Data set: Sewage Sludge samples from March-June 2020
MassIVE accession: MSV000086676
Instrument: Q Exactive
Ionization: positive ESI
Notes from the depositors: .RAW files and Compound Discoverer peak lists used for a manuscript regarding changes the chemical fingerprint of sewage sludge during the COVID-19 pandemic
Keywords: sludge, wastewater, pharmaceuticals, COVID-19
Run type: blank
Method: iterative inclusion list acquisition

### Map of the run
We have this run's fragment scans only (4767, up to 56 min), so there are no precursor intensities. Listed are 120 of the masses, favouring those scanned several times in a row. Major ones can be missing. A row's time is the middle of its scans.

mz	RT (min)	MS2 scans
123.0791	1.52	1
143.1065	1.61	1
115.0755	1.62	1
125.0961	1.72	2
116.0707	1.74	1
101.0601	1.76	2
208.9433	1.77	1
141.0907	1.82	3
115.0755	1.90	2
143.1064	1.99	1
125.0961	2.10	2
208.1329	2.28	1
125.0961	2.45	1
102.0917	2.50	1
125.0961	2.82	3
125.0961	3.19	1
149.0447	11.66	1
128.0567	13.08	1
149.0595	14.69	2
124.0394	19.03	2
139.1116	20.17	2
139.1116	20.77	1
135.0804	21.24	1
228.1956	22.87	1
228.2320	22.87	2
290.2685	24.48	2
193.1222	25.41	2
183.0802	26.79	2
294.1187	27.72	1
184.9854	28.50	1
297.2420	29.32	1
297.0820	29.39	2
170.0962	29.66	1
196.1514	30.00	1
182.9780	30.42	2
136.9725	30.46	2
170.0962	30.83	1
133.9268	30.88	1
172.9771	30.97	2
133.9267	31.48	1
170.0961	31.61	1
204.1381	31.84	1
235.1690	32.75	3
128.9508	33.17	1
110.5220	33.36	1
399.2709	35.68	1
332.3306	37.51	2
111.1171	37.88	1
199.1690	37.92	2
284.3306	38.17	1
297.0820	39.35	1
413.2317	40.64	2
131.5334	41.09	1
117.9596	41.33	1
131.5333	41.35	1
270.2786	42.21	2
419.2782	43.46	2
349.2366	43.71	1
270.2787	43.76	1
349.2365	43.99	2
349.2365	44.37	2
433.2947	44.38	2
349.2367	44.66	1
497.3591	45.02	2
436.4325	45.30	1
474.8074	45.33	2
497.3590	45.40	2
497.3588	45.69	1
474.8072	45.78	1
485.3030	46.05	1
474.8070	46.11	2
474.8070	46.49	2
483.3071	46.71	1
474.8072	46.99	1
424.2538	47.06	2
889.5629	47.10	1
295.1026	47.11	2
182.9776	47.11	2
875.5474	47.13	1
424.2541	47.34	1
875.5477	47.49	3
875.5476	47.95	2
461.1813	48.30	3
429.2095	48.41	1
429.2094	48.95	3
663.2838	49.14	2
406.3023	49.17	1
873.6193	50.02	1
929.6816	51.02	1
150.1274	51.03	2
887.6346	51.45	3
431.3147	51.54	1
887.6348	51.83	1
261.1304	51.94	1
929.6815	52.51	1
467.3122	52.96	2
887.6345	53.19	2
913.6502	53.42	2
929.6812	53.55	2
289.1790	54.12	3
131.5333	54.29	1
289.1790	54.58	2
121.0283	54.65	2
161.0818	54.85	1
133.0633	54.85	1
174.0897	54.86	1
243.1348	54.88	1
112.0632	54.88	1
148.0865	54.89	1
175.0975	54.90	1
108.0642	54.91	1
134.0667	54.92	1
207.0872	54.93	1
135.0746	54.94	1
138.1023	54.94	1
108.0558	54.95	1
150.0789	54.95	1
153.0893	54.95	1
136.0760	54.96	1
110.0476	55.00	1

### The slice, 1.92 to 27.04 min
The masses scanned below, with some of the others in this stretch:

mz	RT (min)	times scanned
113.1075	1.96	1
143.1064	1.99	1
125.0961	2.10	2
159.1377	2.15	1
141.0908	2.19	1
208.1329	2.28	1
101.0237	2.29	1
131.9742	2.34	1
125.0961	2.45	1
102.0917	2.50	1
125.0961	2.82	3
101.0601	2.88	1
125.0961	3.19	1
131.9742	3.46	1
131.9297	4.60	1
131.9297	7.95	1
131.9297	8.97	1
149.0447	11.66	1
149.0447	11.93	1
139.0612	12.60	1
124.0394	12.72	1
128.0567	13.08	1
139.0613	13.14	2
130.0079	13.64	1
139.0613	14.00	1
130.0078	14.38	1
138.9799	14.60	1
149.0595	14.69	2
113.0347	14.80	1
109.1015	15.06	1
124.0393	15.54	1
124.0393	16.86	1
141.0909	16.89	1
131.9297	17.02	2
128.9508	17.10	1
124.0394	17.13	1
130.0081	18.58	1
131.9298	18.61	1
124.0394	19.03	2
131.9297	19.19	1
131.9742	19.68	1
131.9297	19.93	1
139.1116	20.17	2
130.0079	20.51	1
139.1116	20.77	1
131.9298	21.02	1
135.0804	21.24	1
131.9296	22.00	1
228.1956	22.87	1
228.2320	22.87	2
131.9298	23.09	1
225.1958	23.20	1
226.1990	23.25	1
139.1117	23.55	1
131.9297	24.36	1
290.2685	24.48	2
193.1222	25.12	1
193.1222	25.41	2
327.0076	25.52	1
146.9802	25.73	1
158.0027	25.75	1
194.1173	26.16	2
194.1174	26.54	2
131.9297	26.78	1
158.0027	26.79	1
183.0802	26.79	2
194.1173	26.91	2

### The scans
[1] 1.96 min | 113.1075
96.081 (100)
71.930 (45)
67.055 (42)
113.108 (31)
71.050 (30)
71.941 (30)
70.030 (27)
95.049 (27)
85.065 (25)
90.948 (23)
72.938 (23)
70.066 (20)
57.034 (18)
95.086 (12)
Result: Tentative composition C6H13N2+.

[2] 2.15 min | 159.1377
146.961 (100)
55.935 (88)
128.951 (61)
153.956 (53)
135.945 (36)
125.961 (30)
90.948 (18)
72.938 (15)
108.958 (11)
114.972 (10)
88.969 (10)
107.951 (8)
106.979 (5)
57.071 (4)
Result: Likely inorganic or metal-containing ion. (p = 0.80)

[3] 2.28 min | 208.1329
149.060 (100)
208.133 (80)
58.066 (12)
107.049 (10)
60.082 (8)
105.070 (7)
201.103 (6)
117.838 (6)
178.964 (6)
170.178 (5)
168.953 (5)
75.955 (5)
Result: The ion is C12H18NO2+. (p = 1.00).
Peaks:
  m/z 58.066 C3H8N+ (loss of C9H10O2)
  m/z 60.082 C3H10N+ (loss of C9H8O2)
  m/z 105.070 C8H9+ (loss of C4H9NO2)
  m/z 107.049 C7H7O+ (loss of C5H11NO)
  m/z 149.060 C9H9O2+ (loss of C3H9N)
  m/z 208.133 C12H18NO2+ (precursor)

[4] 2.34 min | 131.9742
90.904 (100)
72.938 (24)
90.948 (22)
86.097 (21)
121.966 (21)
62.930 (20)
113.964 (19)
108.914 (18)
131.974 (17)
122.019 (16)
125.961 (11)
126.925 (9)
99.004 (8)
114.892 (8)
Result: Precursor loses H2O to 113.964. Formula: undetermined. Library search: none.

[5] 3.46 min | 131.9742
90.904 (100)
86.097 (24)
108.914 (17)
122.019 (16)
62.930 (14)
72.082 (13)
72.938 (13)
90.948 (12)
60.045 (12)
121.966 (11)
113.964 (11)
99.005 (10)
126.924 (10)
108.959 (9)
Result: Likely inorganic or metal-containing ion. (p = 0.65)

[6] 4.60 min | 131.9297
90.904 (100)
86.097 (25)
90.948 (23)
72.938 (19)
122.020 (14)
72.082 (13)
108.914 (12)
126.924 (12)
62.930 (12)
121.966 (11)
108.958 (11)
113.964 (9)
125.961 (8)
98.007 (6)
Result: Likely inorganic or metal-containing ion. (p = 0.80)

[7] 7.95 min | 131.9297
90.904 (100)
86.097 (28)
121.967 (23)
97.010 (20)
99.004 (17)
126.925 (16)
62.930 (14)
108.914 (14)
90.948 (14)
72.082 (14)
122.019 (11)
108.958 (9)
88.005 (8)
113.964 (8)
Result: Probably not a sample metabolite as such: iron adduct ion, FeC2H3NCl+. (p = 0.97)

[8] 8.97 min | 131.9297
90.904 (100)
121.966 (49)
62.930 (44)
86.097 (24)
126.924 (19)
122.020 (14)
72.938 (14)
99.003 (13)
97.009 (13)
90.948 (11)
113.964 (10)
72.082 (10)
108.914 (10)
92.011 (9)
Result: Probably not a sample metabolite as such: iron adduct ion, FeC2H3NCl+. (p = 0.97)

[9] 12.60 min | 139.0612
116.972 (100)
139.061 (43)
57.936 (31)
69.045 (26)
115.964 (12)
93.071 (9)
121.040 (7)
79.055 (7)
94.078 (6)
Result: Formula: undetermined. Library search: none.

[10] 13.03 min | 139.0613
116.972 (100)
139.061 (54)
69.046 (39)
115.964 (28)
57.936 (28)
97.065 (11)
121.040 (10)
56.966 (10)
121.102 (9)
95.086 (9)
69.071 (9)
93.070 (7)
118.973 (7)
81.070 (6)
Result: Formula: undetermined. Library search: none.

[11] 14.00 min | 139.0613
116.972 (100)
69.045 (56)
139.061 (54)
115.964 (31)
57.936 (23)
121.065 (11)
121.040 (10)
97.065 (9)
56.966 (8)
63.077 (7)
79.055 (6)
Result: Formula: undetermined. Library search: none.

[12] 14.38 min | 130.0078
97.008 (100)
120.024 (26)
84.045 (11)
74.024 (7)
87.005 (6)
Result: Formula: undetermined. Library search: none.

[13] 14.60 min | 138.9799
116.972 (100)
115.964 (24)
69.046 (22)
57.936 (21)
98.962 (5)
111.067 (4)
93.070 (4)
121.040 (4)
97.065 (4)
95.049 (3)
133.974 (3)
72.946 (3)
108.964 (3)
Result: Likely inorganic or metal-containing ion. (p = 0.80)

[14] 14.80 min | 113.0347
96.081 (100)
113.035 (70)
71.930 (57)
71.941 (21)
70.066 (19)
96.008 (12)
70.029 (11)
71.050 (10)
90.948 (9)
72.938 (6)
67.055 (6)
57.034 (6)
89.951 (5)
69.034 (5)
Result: Tentative composition C4H5N2O2+. Much of the strong signal is not assigned to this ion.

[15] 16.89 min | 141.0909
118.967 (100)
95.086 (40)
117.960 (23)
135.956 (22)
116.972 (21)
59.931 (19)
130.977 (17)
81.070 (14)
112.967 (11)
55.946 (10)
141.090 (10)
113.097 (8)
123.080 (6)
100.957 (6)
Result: C8H13O2+; most likely C8H12O2 as [M+H]+. No structure assigned. Much of the strong signal is not assigned to this ion.

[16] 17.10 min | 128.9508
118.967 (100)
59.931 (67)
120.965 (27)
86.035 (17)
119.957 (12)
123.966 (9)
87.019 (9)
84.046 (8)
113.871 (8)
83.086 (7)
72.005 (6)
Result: Likely inorganic or metal-containing ion. (p = 0.80)

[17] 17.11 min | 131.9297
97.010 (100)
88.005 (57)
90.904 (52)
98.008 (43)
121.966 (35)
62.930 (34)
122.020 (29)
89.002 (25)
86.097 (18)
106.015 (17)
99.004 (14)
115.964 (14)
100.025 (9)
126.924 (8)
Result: Probably not a sample metabolite as such: iron adduct ion, FeC2H3NCl+. (p = 0.97)

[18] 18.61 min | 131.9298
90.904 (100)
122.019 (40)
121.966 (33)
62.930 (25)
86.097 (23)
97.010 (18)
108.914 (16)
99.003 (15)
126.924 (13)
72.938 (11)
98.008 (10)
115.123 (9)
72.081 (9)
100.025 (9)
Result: Probably not a sample metabolite as such: iron adduct ion, FeC2H3NCl+. (p = 0.97)

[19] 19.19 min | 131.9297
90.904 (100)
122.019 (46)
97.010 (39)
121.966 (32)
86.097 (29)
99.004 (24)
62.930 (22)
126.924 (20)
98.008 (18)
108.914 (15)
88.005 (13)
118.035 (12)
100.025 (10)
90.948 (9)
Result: Probably not a sample metabolite as such: iron adduct ion, FeC2H3NCl+. (p = 0.97)

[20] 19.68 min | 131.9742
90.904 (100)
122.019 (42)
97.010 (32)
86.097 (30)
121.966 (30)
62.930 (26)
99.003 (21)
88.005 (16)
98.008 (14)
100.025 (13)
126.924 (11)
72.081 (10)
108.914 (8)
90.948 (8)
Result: Formula: undetermined. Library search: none.

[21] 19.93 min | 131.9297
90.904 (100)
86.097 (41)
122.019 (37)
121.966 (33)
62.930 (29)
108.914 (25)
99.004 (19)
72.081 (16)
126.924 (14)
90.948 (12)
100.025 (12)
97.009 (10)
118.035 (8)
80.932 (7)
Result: Probably not a sample metabolite as such: iron adduct ion, FeC2H3NCl+. (p = 0.97)

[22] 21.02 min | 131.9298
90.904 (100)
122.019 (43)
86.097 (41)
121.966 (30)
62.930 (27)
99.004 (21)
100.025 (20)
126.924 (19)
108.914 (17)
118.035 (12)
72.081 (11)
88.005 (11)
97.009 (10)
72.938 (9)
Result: Probably not a sample metabolite as such: iron adduct ion, FeC2H3NCl+. (p = 0.97)

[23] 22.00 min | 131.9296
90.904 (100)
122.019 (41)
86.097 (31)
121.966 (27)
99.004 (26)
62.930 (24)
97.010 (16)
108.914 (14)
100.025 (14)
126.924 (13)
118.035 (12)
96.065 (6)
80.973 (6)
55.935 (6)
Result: Probably not a sample metabolite as such: iron adduct ion, FeC2H3NCl+. (p = 0.97)

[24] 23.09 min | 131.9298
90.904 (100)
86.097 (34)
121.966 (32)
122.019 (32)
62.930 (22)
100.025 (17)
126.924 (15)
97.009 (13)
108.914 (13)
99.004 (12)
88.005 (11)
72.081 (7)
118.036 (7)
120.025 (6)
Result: Probably not a sample metabolite as such: iron adduct ion, FeC2H3NCl+. (p = 0.97)

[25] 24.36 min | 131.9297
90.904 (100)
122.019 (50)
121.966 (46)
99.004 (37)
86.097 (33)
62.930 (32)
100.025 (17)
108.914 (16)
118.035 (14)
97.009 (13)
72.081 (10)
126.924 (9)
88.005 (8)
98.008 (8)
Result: Probably not a sample metabolite as such: iron adduct ion, FeC2H3NCl+. (p = 0.97)

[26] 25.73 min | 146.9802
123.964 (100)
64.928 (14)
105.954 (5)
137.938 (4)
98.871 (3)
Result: Likely inorganic or metal-containing ion. (p = 0.65)

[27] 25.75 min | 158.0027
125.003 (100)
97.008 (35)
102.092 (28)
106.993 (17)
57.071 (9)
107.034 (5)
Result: Formula: undetermined. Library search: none.

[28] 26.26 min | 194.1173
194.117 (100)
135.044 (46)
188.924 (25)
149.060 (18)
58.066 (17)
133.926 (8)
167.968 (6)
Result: The ion is C11H16NO2+. (p = 0.99).
Peaks:
  m/z 58.066 C3H8N+ (loss of C8H8O2)
  m/z 135.044 C8H7O2+ (loss of C3H9N)
  m/z 149.060 C9H9O2+ (loss of C2H7N)
  m/z 194.117 C11H16NO2+ (precursor)
Chance of each structure for C11H15NO2 [M+H]+:
  3,4-Methylenedioxy-N-methylamphetamine (MDMA), CNC(C)Cc1ccc2c(c1)OCO2 (42%)
  1,3-Benzodioxolylbutanamine, CCC(N)Cc1ccc2c(c1)OCO2 (7%)
  Lobivine, CN(C)CCc1ccc2c(c1)OCO2 (6%)
  3,4-Methylenedioxyphentermine, CC(C)(N)Cc1ccc2c(c1)OCO2 (4%)
  not listed (41%)

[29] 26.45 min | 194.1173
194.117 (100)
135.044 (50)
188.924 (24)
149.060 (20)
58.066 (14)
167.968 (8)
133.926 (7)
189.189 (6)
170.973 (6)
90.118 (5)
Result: The ion is C11H16NO2+. (p = 0.99).
Peaks:
  m/z 58.066 C3H8N+ (loss of C8H8O2)
  m/z 135.044 C8H7O2+ (loss of C3H9N)
  m/z 149.060 C9H9O2+ (loss of C2H7N)
  m/z 194.117 C11H16NO2+ (precursor)
Chance of each structure for C11H15NO2 [M+H]+:
  3,4-Methylenedioxy-N-methylamphetamine (MDMA), CNC(C)Cc1ccc2c(c1)OCO2 (42%)
  1,3-Benzodioxolylbutanamine, CCC(N)Cc1ccc2c(c1)OCO2 (7%)
  Lobivine, CN(C)CCc1ccc2c(c1)OCO2 (6%)
  3,4-Methylenedioxyphentermine, CC(C)(N)Cc1ccc2c(c1)OCO2 (4%)
  not listed (41%)

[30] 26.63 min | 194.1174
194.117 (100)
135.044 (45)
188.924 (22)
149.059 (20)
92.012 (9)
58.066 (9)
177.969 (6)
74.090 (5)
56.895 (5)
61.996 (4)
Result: The ion is C11H16NO2+. (p = 0.99).
Peaks:
  m/z 58.066 C3H8N+ (loss of C8H8O2)
  m/z 135.044 C8H7O2+ (loss of C3H9N)
  m/z 149.059 C9H9O2+ (loss of C2H7N)
  m/z 194.117 C11H16NO2+ (precursor)
Chance of each structure for C11H15NO2 [M+H]+:
  3,4-Methylenedioxy-N-methylamphetamine (MDMA), CNC(C)Cc1ccc2c(c1)OCO2 (40%)
  1,3-Benzodioxolylbutanamine, CCC(N)Cc1ccc2c(c1)OCO2 (7%)
  Lobivine, CN(C)CCc1ccc2c(c1)OCO2 (6%)
  3,4-Methylenedioxyphentermine, CC(C)(N)Cc1ccc2c(c1)OCO2 (4%)
  not listed (43%)

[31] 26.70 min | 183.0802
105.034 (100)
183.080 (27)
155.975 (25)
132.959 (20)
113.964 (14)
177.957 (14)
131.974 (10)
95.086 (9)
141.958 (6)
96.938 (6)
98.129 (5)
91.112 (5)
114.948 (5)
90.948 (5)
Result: C13H10O, seen as [M+H]+; assigned to Benzophenone, O=C(c1ccccc1)c1ccccc1. (p = 0.91).
Peaks:
  m/z 105.034 C7H5O+ benzoyl
  m/z 183.080 C13H11O+ (precursor)
Chance of each structure for C13H10O [M+H]+:
  Benzophenone, O=C(c1ccccc1)c1ccccc1 (91%)
  not listed (9%)

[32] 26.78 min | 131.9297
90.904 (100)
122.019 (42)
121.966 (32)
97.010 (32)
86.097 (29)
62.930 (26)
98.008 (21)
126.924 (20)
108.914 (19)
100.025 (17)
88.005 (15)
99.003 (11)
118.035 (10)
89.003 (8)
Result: Probably not a sample metabolite as such: iron adduct ion, FeC2H3NCl+. (p = 0.97)

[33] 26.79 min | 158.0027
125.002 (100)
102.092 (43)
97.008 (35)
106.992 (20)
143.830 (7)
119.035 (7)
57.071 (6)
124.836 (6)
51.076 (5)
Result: Formula: undetermined. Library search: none.

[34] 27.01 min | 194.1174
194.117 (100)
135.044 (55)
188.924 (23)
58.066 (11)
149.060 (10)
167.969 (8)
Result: The ion is C11H16NO2+. (p = 0.99).
Peaks:
  m/z 58.066 C3H8N+ (loss of C8H8O2)
  m/z 135.044 C8H7O2+ (loss of C3H9N)
  m/z 149.060 C9H9O2+ (loss of C2H7N)
  m/z 194.117 C11H16NO2+ (precursor)
Chance of each structure for C11H15NO2 [M+H]+:
  3,4-Methylenedioxy-N-methylamphetamine (MDMA), CNC(C)Cc1ccc2c(c1)OCO2 (42%)
  1,3-Benzodioxolylbutanamine, CCC(N)Cc1ccc2c(c1)OCO2 (7%)
  Lobivine, CN(C)CCc1ccc2c(c1)OCO2 (6%)
  3,4-Methylenedioxyphentermine, CC(C)(N)Cc1ccc2c(c1)OCO2 (4%)
  not listed (41%)

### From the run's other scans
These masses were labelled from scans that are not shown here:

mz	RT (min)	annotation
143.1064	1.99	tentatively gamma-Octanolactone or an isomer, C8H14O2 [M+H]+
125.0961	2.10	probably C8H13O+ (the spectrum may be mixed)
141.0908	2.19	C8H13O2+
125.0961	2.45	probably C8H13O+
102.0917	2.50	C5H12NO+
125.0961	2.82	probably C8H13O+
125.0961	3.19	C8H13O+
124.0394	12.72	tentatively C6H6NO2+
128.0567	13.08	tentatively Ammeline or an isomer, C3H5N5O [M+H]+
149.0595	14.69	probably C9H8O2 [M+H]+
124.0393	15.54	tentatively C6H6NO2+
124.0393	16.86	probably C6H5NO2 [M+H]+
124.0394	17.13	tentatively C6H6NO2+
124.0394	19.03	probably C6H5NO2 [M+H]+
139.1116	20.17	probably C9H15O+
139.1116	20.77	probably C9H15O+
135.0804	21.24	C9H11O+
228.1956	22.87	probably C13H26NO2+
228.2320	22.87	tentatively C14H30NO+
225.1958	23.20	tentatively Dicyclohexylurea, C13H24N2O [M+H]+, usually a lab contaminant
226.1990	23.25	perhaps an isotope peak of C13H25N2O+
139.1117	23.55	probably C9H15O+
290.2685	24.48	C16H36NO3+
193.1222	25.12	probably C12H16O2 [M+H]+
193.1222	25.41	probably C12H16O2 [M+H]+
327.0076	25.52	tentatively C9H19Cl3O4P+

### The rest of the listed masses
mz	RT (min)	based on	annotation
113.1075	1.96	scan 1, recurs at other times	tentatively C6H13N2+ (perhaps background, or a peak's tail)
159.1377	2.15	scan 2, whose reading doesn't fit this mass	no label
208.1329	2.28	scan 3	C12H18NO2+
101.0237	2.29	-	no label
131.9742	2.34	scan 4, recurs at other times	no label (perhaps background, or a peak's tail)
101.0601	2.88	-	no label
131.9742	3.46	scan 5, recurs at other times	probably an inorganic or metal-containing ion (perhaps background, or a peak's tail)
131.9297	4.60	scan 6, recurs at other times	probably an inorganic or metal-containing ion (perhaps background, or a peak's tail)
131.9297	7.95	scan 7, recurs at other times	probably an iron adduct ion (perhaps background, or a peak's tail)
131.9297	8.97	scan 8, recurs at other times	probably an iron adduct ion (perhaps background, or a peak's tail)
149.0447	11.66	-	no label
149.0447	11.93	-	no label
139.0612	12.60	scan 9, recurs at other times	no label (perhaps background, or a peak's tail)
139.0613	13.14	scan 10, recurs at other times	no label (perhaps background, or a peak's tail)
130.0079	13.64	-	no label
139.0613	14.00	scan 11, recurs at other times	no label (perhaps background, or a peak's tail)
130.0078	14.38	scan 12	no label
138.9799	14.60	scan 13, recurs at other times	probably an inorganic or metal-containing ion (perhaps background, or a peak's tail)
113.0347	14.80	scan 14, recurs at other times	tentatively C4H5N2O2+ (the spectrum may be mixed) (perhaps background, or a peak's tail)
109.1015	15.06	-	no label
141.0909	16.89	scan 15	probably C8H12O2 [M+H]+ (the spectrum may be mixed)
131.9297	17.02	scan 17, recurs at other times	probably an iron adduct ion (perhaps background, or a peak's tail)
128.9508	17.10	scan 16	probably an inorganic or metal-containing ion
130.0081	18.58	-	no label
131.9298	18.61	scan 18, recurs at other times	probably an iron adduct ion (perhaps background, or a peak's tail)
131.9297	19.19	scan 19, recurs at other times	probably an iron adduct ion (perhaps background, or a peak's tail)
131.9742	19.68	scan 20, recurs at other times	no label (perhaps background, or a peak's tail)
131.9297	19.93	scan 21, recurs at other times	probably an iron adduct ion (perhaps background, or a peak's tail)
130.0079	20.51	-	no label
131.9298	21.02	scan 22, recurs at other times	probably an iron adduct ion (perhaps background, or a peak's tail)
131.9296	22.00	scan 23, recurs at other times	probably an iron adduct ion (perhaps background, or a peak's tail)
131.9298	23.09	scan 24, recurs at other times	probably an iron adduct ion (perhaps background, or a peak's tail)
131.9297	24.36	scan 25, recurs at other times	probably an iron adduct ion (perhaps background, or a peak's tail)
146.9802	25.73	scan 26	probably an inorganic or metal-containing ion
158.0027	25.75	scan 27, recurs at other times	no label (perhaps background, or a peak's tail)
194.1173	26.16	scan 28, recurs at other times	C11H16NO2+ (perhaps background, or a peak's tail)
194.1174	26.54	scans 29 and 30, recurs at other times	C11H16NO2+ (perhaps background, or a peak's tail)
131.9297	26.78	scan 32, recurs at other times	probably an iron adduct ion (perhaps background, or a peak's tail)
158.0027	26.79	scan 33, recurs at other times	no label (perhaps background, or a peak's tail)
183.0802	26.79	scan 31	Benzophenone, C13H10O [M+H]+, usually a lab contaminant
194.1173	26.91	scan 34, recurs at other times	C11H16NO2+ (perhaps background, or a peak's tail)